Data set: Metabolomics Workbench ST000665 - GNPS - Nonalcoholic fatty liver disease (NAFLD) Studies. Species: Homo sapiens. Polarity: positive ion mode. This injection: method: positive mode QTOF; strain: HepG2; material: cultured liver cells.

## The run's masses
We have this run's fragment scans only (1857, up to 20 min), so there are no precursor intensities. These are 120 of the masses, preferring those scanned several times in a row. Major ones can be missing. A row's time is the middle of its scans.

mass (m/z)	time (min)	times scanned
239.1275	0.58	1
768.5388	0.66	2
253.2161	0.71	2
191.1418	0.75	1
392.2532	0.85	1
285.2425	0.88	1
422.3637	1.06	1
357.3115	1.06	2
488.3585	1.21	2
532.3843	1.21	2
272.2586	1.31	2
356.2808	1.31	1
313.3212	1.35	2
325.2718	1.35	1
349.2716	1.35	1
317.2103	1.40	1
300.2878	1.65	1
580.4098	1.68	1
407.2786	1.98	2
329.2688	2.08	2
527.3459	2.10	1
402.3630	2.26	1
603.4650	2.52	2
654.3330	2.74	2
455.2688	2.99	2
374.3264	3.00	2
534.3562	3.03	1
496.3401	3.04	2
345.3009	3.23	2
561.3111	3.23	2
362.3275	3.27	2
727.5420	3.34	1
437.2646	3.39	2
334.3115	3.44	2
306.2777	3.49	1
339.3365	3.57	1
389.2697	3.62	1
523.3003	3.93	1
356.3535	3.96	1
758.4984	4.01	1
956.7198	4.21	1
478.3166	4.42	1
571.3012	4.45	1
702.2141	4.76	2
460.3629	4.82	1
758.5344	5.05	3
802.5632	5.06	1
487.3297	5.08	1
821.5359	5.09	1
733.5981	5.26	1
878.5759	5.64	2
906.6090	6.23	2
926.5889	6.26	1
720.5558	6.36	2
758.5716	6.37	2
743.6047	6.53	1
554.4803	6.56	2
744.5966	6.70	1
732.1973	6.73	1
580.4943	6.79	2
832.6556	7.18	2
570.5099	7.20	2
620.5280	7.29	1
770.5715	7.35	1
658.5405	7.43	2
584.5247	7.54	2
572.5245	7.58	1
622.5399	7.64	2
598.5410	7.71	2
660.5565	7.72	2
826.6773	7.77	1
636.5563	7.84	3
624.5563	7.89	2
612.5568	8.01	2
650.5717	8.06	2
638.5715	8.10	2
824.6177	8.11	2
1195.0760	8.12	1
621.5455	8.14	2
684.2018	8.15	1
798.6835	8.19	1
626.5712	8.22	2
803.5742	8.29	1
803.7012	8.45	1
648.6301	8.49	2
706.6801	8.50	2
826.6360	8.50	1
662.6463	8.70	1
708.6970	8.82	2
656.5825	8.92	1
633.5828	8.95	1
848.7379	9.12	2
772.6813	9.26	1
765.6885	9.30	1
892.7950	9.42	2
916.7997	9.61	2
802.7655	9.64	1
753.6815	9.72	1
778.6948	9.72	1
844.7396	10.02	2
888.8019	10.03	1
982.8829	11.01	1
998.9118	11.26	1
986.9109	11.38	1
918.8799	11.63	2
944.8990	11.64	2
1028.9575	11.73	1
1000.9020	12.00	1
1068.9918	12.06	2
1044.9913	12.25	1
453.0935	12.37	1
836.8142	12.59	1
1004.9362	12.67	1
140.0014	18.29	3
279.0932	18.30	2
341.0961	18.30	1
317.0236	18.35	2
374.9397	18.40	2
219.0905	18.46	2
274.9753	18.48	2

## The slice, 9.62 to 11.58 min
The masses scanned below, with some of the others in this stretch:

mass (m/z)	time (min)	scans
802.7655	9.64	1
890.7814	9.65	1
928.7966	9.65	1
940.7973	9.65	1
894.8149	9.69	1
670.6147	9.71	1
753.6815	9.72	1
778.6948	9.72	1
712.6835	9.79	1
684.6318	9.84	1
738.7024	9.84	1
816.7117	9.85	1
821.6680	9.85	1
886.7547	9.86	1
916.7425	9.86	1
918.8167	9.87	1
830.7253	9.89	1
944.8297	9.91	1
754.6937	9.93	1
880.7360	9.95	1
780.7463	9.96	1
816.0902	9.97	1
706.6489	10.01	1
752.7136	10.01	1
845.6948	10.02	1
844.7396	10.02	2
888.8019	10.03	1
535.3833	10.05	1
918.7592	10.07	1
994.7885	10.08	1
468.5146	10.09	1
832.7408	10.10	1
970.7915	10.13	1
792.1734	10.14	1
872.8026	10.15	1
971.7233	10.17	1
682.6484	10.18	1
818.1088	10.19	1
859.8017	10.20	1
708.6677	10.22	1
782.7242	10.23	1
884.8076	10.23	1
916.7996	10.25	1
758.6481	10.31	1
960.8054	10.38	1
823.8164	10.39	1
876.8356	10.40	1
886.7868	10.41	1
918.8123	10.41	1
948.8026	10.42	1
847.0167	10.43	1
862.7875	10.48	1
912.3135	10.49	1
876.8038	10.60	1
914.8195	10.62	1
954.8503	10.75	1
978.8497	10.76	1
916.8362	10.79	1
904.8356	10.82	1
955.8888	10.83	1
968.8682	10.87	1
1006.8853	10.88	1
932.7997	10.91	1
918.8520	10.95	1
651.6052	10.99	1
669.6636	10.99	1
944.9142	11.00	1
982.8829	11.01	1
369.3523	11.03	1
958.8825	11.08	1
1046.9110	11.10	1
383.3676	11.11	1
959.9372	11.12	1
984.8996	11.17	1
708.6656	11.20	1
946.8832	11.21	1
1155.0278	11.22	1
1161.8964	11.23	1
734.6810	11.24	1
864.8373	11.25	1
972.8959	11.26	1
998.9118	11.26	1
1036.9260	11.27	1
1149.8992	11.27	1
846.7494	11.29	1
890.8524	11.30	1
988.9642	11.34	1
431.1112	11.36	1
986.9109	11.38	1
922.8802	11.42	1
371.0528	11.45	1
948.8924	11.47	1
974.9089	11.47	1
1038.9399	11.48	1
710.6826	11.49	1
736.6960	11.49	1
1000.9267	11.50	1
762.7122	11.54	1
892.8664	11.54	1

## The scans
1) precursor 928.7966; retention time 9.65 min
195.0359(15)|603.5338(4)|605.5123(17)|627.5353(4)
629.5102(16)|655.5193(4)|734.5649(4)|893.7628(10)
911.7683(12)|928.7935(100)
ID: Losses from the precursor: NH3 to 911.7683, H2O + NH3 to 893.7628.

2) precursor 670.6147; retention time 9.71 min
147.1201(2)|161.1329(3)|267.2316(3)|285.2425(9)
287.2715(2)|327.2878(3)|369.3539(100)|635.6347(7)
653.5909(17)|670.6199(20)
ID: Formula C44H76O3 ([M+NH4]+), rings plus double bonds: 7. No structure assigned.
Assigned peaks: 285.2425 = C17H33O3+; 369.3539 = C27H45+; 653.5909 = C44H77O3+ (loss of NH3); 670.6199 = C44H80NO3+ (precursor)

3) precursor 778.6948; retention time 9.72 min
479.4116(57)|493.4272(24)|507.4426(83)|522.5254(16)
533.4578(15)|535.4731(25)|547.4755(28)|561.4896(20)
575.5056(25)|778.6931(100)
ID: triacylglycerol; TG 45:2; C48H88O6; [M+NH4]+.
Assigned peaks: 479.4116 = C30H55O4+; 493.4272 = C31H57O4+; 507.4426 = C32H59O4+; 522.5254 = C34H68NO2+; 533.4578 = C34H61O4+; 535.4731 = C34H63O4+; 547.4755 = C35H63O4+; 561.4896 = C36H65O4+; 575.5056 = C37H67O4+; 778.6931 = C48H92NO6+ (precursor)

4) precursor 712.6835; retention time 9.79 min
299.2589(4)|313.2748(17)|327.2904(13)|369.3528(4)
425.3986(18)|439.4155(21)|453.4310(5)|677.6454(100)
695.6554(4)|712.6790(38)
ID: [M+NH4]+ of DG 41:0, C44H86O5 (rule-based lipid annotation).
Assigned peaks: 313.2748 = C19H37O3+; 327.2904 = C20H39O3+; 369.3528 = C27H45+; 425.3986 = C27H53O3+; 439.4155 = C28H55O3+; 453.4310 = C29H57O3+; 677.6454 = C44H85O4+ (loss of H2O + NH3); 695.6554 = C44H87O5+ (loss of NH3); 712.6790 = C44H90NO5+ (precursor)

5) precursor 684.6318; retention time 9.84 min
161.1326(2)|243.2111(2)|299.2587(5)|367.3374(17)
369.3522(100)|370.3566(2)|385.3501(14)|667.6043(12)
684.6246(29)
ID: Lipid CE 18:1;O (C45H78O3, [M+NH4]+); chains and positions are not fixed. Estimated probability 0.92.
Assigned peaks: 299.2587 = C18H35O3+; 367.3374 = C27H43+; 369.3522 = C27H45+; 385.3501 = C27H45O+; 667.6043 = C45H79O3+ (loss of NH3); 684.6246 = C45H82NO3+ (precursor)

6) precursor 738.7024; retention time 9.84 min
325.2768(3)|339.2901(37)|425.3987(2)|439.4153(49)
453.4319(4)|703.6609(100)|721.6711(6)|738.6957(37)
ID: Ion C46H92NO5+, likely [M+NH4]+ of C46H88O5; structure open. Estimated probability 1.00. Likely class: Glycerolipids.
Assigned peaks: 339.2901 = C21H39O3+; 439.4153 = C28H55O3+; 453.4319 = C29H57O3+; 703.6609 = C46H87O4+ (loss of H2O + NH3); 721.6711 = C46H89O5+ (loss of NH3); 738.6957 = C46H92NO5+ (precursor)

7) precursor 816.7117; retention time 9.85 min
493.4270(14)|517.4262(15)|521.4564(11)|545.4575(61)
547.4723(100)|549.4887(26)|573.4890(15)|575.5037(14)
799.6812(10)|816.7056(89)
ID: Level 3: TG 48:4 | C51H90O6 | [M+NH4]+. Sum composition; the individual chains are not resolved.
Assigned peaks: 493.4270 = C31H57O4+; 517.4262 = C33H57O4+; 521.4564 = C33H61O4+; 545.4575 = C35H61O4+; 547.4723 = C35H63O4+; 549.4887 = C35H65O4+; 573.4890 = C37H65O4+; 575.5037 = C37H67O4+; 799.6812 = C51H91O6+ (loss of NH3); 816.7056 = C51H94NO6+ (precursor)

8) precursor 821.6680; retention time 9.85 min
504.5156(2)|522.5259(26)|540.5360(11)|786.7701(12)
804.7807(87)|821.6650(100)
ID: Elutes with scan 7, and the two masses fit one molecule, C51H90O6, as [M+NH4]+ there and [M+Na]+ here. So this ion is probably C51H90NaO6+.

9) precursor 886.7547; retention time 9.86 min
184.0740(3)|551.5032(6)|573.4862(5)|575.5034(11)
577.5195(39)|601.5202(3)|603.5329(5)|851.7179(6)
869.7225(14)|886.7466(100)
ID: Ion formula probably C55H100NO7+.
Assigned peaks: 551.5032 = C35H67O4+; 573.4862 = C37H65O4+; 575.5034 = C37H67O4+; 577.5195 = C37H69O4+; 601.5202 = C39H69O4+; 603.5329 = C39H71O4+; 851.7179 = C55H95O6+ (loss of H2O + NH3); 869.7225 = C55H97O7+ (loss of NH3); 886.7466 = C55H100NO7+ (precursor)

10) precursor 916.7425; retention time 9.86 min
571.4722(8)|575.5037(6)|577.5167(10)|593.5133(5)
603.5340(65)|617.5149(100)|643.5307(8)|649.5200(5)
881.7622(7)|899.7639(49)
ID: Ion formula probably C59H98NO6+.
Assigned peaks: 571.4722 = C37H63O4+; 575.5037 = C37H67O4+; 577.5167 = C37H69O4+; 603.5340 = C39H71O4+; 617.5149 = C39H69O5+; 643.5307 = C41H71O5+; 649.5200 = C43H69O4+

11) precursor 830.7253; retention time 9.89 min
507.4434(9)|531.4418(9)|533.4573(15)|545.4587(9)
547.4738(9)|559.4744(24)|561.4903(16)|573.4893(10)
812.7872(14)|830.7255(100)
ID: Composition C52H96NO6+; not identified further. Estimated probability 0.97. Likely class: Glycerolipids.
Assigned peaks: 507.4434 = C32H59O4+; 531.4418 = C34H59O4+; 533.4573 = C34H61O4+; 545.4587 = C35H61O4+; 547.4738 = C35H63O4+; 559.4744 = C36H63O4+; 561.4903 = C36H65O4+; 573.4893 = C37H65O4+; 830.7255 = C52H96NO6+ (precursor)

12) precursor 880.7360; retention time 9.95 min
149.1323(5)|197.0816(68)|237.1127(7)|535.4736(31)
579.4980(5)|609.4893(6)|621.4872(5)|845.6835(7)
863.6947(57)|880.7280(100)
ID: Level 3: TG 53:7 | C56H94O6 | [M+NH4]+. Sum composition; the individual chains are not resolved.
Assigned peaks: 149.1323 = C11H17+; 197.0816 = C10H13O4+; 237.1127 = C13H17O4+; 535.4736 = C34H63O4+; 579.4980 = C36H67O5+; 609.4893 = C40H65O4+; 621.4872 = C41H65O4+

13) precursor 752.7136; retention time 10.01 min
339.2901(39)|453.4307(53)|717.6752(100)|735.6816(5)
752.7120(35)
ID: Ion C47H94NO5+, likely [M+NH4]+ of C47H90O5; structure open. Estimated probability 1.00. Likely class: Glycerolipids.
Assigned peaks: 339.2901 = C21H39O3+; 453.4307 = C29H57O3+; 717.6752 = C47H89O4+ (loss of H2O + NH3); 752.7120 = C47H94NO5+ (precursor)

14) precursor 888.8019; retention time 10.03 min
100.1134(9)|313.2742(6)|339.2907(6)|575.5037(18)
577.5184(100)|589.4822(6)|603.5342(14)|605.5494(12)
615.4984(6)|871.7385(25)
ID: Ion C56H106NO6+, likely [M+NH4]+ of C56H102O6; structure open. Estimated probability 0.88.
Assigned peaks: 313.2742 = C19H37O3+; 339.2907 = C21H39O3+; 575.5037 = C37H67O4+; 577.5184 = C37H69O4+; 589.4822 = C37H65O5+; 603.5342 = C39H71O4+; 605.5494 = C39H73O4+

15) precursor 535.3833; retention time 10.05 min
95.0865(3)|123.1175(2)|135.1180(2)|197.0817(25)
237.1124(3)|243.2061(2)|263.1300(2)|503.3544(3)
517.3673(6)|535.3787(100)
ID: Low-mass fragments fit 135.1180 C10H15+, 123.1175 C9H15+, 95.0865 C7H11+.

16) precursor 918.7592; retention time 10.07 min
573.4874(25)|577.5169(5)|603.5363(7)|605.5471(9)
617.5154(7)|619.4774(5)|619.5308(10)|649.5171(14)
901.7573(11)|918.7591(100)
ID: Composition C59H100NO6+; not identified further. Estimated probability 0.92. Likely class: Glycerolipids.
Assigned peaks: 573.4874 = C37H65O4+; 577.5169 = C37H69O4+; 603.5363 = C39H71O4+; 605.5471 = C39H73O4+; 617.5154 = C39H69O5+; 619.4774 = C41H63O4+; 619.5308 = C39H71O5+; 649.5171 = C43H69O4+; 918.7591 = C59H100NO6+ (precursor)

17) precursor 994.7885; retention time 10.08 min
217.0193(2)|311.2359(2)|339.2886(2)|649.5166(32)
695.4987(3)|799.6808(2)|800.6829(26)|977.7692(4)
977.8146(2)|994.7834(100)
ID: Composition C65H104NO6+; not identified further. Estimated probability 0.99. Likely class: Glycerolipids.
Assigned peaks: 311.2359 = C22H31O+; 339.2886 = C21H39O3+; 649.5166 = C43H69O4+; 800.6829 = C50H90NO6+; 977.7692 = C65H101O6+ (loss of NH3); 994.7834 = C65H104NO6+ (precursor)

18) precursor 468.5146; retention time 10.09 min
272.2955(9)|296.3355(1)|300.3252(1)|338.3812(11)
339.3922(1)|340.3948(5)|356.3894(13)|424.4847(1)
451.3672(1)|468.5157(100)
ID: Ion C31H66NO+, likely [M]+ of C31H66NO; structure open. Estimated probability 0.74. Likely class: Organonitrogen compounds.
Assigned peaks: 272.2955 = C17H38NO+; 300.3252 = C19H42NO+; 338.3812 = C23H48N+; 340.3948 = C23H50N+; 356.3894 = C23H50NO+; 468.5157 = C31H66NO+ (precursor)

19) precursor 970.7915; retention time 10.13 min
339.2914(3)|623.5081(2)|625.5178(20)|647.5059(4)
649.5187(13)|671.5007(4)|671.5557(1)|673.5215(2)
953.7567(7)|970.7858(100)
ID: Lipid: TG 60:11 (C63H100O6, [M+NH4]+).
Assigned peaks: 339.2914 = C21H39O3+; 625.5178 = C41H69O4+; 647.5059 = C43H67O4+; 649.5187 = C43H69O4+; 671.5007 = C45H67O4+; 673.5215 = C45H69O4+; 953.7567 = C63H101O6+ (loss of NH3); 970.7858 = C63H104NO6+ (precursor)

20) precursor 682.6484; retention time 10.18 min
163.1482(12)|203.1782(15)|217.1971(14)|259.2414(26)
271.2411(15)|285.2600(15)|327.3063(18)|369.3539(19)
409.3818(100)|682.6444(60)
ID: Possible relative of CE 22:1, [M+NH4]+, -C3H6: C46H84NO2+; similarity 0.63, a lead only. Formula candidates: C46H84NO2+ 0.72. If right, neutral C46H80O2, [M+NH4]+. If C46H84NO2+: assigned ions: 409.3818 C30H49+, 369.3539 C27H45+, 327.3063 C24H39+, 285.2600 C21H33+, 271.2411 C20H31+, 259.2414 C19H31+, 217.1971 C16H25+, 163.1482 C12H19+.

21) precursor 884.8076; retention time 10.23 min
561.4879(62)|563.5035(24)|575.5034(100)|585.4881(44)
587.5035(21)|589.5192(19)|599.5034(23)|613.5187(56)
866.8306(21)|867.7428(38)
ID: Ion formula probably C57H106NO5+.
Assigned peaks: 561.4879 = C36H65O4+; 563.5035 = C36H67O4+; 575.5034 = C37H67O4+; 585.4881 = C38H65O4+; 587.5035 = C38H67O4+; 589.5192 = C38H69O4+; 599.5034 = C39H67O4+; 613.5187 = C40H69O4+

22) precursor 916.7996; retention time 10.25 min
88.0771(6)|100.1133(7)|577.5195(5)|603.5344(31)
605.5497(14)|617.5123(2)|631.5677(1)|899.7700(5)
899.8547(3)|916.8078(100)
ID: Losses from the precursor: NH3 to 899.7700. Low-mass fragments fit 100.1133 C6H14N+, 88.0771 C4H10NO+.

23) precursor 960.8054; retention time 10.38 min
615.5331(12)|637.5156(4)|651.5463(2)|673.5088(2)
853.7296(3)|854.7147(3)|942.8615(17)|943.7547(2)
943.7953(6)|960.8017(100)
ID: Ion formula probably C62H106NO6+. Estimated probability 0.86. Likely class: Glycerolipids.
Assigned peaks: 615.5331 = C40H71O4+; 637.5156 = C42H69O4+; 853.7296 = C55H97O6+; 960.8017 = C62H106NO6+ (precursor)

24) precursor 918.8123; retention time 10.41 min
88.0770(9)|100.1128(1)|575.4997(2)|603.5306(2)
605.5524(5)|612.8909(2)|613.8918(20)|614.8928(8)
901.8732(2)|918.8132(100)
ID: Low-mass fragments fit 100.1128 C6H14N+, 88.0770 C4H10NO+.

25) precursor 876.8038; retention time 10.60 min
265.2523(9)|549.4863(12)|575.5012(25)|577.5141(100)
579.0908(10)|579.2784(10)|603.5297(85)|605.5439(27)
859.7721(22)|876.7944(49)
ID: Ion formula probably C55H106NO6+. This spectrum alone may not be enough to confirm it.

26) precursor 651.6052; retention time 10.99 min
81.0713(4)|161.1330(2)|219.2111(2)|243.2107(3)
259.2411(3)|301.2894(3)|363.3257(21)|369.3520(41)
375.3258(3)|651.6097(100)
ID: A weak lead: CE 18:1, C45H78O2, [M+H]+. Estimated probability 0.58.
Assigned peaks: 81.0713 = C6H9+; 161.1330 = C12H17+; 219.2111 = C16H27+; 243.2107 = C18H27+; 259.2411 = C19H31+; 301.2894 = C22H37+; 363.3257 = C24H43O2+; 369.3520 = C27H45+; 375.3258 = C25H43O2+; 651.6097 = C45H79O2+ (precursor)

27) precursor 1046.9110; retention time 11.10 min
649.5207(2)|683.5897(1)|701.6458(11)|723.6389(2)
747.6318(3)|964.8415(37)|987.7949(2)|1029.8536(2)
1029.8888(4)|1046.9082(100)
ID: Ion formula probably C68H120NO6+. Estimated probability 0.89. Likely class: Glycerolipids.
Assigned peaks: 649.5207 = C43H69O4+; 701.6458 = C46H85O4+; 747.6318 = C50H83O4+; 964.8415 = C62H110NO6+ (loss of C6H10); 1029.8888 = C68H117O6+ (loss of NH3); 1046.9082 = C68H120NO6+ (precursor)

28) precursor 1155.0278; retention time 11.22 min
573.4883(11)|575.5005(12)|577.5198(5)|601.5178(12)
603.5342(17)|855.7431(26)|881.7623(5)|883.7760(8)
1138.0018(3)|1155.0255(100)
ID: Tentatively CCCCCC=CCC=CCCCCCCCC(=O)OCC(COC(=O)CCCCCCCC=CCC=CCCCCC)OC(=O)CCCC(CCCCCCCCCCCCC)OC(=O)CCCCCCCCCCCCCCC or a related isomer (C73H132O8, [M+NH4]+).

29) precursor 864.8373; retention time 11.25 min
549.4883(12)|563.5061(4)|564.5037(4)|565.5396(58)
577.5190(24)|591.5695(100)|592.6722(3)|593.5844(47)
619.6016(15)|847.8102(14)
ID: Ion formula probably C55H110NO5+. Estimated probability 0.90.
Assigned peaks: 591.5695 = C39H75O3+; 593.5844 = C39H77O3+; 619.6016 = C41H79O3+; 847.8102 = C55H107O5+ (loss of NH3)

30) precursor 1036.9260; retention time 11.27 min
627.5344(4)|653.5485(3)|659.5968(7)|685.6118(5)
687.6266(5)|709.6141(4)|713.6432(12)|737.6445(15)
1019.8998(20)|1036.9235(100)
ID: Ion formula probably C67H122NO6+.
Assigned peaks: 627.5344 = C41H71O4+; 653.5485 = C43H73O4+; 659.5968 = C43H79O4+; 685.6118 = C45H81O4+; 687.6266 = C45H83O4+; 709.6141 = C47H81O4+; 713.6432 = C47H85O4+; 737.6445 = C49H85O4+; 1019.8998 = C67H119O6+ (loss of NH3); 1036.9235 = C67H122NO6+ (precursor)

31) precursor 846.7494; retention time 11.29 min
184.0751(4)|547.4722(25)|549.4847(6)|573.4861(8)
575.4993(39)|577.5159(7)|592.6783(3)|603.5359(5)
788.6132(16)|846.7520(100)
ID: Composition C53H100NO6+; not identified further.

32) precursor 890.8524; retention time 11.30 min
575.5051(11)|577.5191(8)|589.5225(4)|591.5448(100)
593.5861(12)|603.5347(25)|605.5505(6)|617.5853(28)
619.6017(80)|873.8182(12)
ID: Ion formula probably C57H112NO5+. A better scan would help confirm this.

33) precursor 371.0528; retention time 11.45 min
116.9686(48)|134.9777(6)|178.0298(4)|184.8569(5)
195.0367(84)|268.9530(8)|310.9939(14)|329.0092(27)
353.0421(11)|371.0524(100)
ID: Likely metal adduct ion. Estimated probability 0.78.

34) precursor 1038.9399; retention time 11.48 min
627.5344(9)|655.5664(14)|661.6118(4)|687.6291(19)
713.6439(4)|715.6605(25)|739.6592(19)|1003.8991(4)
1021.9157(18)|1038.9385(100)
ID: Ion formula probably C67H124NO6+.
Assigned peaks: 627.5344 = C41H71O4+; 655.5664 = C43H75O4+; 661.6118 = C43H81O4+; 687.6291 = C45H83O4+; 713.6439 = C47H85O4+; 715.6605 = C47H87O4+; 739.6592 = C49H87O4+; 1021.9157 = C67H121O6+ (loss of NH3); 1038.9385 = C67H124NO6+ (precursor)

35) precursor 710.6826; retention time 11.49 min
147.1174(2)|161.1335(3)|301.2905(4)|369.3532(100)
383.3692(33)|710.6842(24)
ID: Lipid: CE 21:1 (C48H84O2, [M+NH4]+). The chain is known only by its carbons and double bonds.
Assigned peaks: 301.2905 = C22H37+; 369.3532 = C27H45+; 383.3692 = C28H47+; 710.6842 = C48H88NO2+ (precursor)

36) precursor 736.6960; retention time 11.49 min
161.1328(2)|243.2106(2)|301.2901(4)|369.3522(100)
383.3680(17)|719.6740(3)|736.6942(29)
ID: [M+NH4]+ of CE 23:2, C50H86O2 (rule-based lipid annotation). The chain is known only by its carbons and double bonds.
Assigned peaks: 369.3522 = C27H45+; 383.3680 = C28H47+; 736.6942 = C50H90NO2+ (precursor)

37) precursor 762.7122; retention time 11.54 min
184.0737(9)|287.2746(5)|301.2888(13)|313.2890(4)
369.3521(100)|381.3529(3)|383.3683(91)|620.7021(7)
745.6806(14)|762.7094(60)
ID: A weak lead: CE 25:3, C52H88O2, [M+NH4]+. Estimated probability 0.91.
Assigned peaks: 287.2746 = C21H35+; 301.2888 = C22H37+; 313.2890 = C23H37+; 369.3521 = C27H45+; 383.3683 = C28H47+; 762.7094 = C52H92NO2+ (precursor)

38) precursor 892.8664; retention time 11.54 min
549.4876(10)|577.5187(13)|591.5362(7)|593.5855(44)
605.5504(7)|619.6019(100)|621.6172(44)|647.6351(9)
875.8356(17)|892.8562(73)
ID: Ion formula probably C57H114NO5+.
Assigned peaks: 593.5855 = C39H77O3+; 619.6019 = C41H79O3+; 621.6172 = C41H81O3+; 647.6351 = C43H83O3+

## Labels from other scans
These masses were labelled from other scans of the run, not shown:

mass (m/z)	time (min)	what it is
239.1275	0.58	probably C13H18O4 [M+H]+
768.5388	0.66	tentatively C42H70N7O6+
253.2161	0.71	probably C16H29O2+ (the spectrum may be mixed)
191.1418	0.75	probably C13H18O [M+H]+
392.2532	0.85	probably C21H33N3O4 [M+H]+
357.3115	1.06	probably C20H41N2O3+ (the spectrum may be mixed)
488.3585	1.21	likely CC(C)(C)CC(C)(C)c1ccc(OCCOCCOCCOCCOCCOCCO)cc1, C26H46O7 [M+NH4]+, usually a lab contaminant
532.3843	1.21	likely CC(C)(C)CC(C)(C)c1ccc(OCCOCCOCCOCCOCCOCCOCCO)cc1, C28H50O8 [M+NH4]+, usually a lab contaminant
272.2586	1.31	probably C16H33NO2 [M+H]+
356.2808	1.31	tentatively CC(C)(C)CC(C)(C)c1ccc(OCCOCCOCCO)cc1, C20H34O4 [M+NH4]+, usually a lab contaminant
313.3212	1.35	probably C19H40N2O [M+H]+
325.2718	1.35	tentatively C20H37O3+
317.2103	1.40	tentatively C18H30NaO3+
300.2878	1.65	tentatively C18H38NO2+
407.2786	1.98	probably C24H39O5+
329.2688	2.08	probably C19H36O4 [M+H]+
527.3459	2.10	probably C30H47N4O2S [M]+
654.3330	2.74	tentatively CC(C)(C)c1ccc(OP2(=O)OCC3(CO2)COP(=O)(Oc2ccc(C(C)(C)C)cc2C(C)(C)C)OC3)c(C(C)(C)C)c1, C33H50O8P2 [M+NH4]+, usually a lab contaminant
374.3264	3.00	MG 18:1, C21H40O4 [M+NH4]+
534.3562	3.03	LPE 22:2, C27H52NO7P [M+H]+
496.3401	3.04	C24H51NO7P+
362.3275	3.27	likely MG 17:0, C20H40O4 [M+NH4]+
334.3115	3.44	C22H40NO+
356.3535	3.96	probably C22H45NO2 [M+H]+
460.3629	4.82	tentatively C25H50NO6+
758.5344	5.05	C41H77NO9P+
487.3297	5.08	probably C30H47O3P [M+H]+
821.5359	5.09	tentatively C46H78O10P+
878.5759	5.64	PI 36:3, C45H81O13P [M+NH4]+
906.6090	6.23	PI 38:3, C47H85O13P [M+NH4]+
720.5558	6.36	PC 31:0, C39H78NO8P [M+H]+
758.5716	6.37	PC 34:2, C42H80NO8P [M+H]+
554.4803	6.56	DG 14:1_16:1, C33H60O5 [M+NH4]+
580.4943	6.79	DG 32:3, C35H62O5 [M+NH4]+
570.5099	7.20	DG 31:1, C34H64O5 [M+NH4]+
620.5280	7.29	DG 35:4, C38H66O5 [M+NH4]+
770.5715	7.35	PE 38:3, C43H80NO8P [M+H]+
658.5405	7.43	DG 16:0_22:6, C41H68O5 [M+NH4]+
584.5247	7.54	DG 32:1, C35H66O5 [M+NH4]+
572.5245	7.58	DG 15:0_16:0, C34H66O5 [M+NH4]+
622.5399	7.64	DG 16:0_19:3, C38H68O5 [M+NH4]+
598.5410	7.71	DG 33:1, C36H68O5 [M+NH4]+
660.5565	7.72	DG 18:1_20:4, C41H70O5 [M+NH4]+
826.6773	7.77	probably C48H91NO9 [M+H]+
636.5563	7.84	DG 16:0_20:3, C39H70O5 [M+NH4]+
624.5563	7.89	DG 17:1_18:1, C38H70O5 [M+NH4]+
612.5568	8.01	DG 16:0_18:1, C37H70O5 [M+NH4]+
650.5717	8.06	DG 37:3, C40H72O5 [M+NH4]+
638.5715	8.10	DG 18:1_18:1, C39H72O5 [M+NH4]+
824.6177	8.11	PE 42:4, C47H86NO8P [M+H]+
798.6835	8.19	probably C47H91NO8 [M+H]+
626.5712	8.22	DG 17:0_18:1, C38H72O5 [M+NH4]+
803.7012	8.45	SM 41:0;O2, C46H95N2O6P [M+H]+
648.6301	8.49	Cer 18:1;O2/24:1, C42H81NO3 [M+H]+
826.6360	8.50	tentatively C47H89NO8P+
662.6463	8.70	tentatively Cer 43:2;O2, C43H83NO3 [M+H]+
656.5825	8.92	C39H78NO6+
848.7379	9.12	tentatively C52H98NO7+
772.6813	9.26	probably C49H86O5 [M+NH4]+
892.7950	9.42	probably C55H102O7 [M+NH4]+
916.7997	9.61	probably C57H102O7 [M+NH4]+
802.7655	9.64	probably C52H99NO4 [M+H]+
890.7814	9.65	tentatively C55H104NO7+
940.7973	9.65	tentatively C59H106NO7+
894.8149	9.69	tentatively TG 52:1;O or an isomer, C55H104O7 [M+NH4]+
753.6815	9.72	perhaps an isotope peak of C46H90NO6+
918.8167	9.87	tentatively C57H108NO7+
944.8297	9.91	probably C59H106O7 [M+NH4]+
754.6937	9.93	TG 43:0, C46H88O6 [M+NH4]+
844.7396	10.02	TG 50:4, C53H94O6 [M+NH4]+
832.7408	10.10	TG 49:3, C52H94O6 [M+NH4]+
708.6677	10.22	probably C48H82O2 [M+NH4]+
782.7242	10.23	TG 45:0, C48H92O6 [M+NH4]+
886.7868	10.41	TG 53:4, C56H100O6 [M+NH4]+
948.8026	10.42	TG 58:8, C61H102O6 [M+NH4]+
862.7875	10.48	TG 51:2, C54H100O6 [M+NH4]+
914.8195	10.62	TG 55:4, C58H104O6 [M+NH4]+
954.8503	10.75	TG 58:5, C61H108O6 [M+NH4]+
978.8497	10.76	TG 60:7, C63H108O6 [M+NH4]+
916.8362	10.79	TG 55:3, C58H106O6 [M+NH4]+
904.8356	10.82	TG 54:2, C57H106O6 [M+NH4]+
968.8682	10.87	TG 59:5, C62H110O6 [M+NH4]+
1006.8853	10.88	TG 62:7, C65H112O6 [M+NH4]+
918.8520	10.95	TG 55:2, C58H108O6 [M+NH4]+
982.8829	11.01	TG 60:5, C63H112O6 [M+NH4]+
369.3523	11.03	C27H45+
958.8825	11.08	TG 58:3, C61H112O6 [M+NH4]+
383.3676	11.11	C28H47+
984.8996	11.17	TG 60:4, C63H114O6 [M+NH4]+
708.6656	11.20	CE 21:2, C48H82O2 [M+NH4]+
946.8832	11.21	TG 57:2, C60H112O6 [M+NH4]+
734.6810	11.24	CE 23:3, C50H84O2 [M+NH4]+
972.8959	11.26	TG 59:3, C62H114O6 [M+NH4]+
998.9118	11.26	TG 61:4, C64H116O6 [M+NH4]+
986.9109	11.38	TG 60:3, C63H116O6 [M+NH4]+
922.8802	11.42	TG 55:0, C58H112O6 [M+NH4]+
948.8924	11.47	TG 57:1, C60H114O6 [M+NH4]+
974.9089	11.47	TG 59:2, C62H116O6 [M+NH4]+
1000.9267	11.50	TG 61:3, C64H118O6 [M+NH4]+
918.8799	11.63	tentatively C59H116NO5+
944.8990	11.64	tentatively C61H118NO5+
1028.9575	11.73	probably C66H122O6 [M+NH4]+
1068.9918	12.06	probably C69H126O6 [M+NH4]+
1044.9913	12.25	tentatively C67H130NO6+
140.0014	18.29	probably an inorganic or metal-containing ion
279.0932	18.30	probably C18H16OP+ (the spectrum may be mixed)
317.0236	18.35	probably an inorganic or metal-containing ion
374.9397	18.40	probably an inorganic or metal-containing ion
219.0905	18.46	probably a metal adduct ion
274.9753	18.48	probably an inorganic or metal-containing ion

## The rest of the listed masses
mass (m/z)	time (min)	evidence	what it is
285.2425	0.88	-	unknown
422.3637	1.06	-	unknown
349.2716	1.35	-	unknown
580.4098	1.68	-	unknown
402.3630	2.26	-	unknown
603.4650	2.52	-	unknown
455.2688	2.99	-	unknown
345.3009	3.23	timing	probably [M+H]+ of the molecule that gives 362.3275 (likely MG 17:0)
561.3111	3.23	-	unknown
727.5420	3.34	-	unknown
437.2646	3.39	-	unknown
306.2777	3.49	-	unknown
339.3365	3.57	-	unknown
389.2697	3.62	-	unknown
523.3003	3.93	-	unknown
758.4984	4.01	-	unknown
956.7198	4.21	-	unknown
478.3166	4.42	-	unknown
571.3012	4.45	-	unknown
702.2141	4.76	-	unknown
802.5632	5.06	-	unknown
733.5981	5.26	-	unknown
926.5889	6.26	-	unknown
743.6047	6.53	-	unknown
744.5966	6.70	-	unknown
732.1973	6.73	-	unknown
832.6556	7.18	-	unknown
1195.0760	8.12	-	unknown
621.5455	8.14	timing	probably [M+H]+ of the molecule that gives 638.5715 (DG 18:1_18:1)
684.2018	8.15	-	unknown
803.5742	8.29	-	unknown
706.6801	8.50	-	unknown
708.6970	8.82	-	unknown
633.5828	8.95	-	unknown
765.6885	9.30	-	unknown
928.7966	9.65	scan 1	unknown
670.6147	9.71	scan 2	probably C44H76O3 [M+NH4]+
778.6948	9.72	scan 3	TG 45:2, C48H88O6 [M+NH4]+
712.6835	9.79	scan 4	DG 41:0, C44H86O5 [M+NH4]+
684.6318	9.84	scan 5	CE 18:1;O, C45H78O3 [M+NH4]+
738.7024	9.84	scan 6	probably C46H88O5 [M+NH4]+
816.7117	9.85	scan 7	TG 48:4, C51H90O6 [M+NH4]+
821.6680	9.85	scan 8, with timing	probably [M+Na]+ of the molecule that gives 816.7117 (TG 48:4)
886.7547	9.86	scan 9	tentatively C55H100NO7+
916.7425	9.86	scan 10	tentatively C59H98NO6+
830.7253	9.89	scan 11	C52H96NO6+
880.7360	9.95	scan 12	TG 53:7, C56H94O6 [M+NH4]+
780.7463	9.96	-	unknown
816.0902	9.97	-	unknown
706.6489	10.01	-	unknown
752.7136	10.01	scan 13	probably C47H90O5 [M+NH4]+
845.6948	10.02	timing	probably [M+H-H2O]+ of the molecule that gives 880.7360 (TG 53:7)
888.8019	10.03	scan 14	probably C56H102O6 [M+NH4]+
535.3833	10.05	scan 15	unknown
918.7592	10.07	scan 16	C59H100NO6+
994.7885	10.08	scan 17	C65H104NO6+
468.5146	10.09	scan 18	probably C31H66NO [M]+
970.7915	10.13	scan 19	TG 60:11, C63H100O6 [M+NH4]+
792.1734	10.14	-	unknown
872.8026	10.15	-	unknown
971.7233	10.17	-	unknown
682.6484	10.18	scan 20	unknown
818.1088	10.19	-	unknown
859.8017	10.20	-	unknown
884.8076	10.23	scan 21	tentatively C57H106NO5+
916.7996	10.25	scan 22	unknown
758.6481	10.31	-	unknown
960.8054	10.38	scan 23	tentatively C62H106NO6+
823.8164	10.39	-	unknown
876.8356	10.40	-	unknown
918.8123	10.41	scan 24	unknown
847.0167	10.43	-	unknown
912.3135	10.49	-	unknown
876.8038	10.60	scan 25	tentatively C55H106NO6+
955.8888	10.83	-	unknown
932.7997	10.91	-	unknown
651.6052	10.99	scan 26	tentatively CE 18:1, C45H78O2 [M+H]+
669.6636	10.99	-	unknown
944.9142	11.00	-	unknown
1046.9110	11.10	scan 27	tentatively C68H120NO6+
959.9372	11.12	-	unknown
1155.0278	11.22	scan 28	tentatively CCCCCC=CCC=CCCCCCCCC(=O)OCC(COC(=O)CCCCCCCC=CCC=CCCCCC)OC(=O)CCCC(CCCCCCCCCCCCC)OC(=O)CCCCCCCCCCCCCCC or an isomer, C73H132O8 [M+NH4]+
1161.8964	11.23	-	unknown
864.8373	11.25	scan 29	tentatively C55H110NO5+
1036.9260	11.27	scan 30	tentatively C67H122NO6+
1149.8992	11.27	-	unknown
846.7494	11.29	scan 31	probably C53H100NO6+
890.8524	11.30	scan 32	tentatively C57H112NO5+
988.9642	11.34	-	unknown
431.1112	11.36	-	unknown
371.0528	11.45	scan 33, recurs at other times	probably a metal adduct ion (perhaps background, or a peak's tail)
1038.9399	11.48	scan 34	tentatively C67H124NO6+
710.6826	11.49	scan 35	CE 21:1, C48H84O2 [M+NH4]+
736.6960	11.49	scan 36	CE 23:2, C50H86O2 [M+NH4]+
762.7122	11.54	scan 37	tentatively CE 25:3, C52H88O2 [M+NH4]+
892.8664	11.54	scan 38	tentatively C57H114NO5+
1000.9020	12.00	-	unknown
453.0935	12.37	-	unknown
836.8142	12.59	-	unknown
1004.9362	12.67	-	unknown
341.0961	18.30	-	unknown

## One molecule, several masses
- At 3.27 min, 2 masses probably come from one molecule, likely MG 17:0 (C20H40O4): 362.3275 [M+NH4]+ and 345.3009 [M+H]+.
- At 8.10 min, 2 masses probably come from one molecule, DG 18:1_18:1 (C39H72O5): 638.5715 [M+NH4]+ and 621.5455 [M+H]+.
- At 9.85 min, 2 masses probably come from one molecule, TG 48:4 (C51H90O6): 816.7117 [M+NH4]+ and 821.6680 [M+Na]+.
- At 9.95 min, 2 masses probably come from one molecule, TG 53:7 (C56H94O6): 880.7360 [M+NH4]+ and 845.6948 [M+H-H2O]+.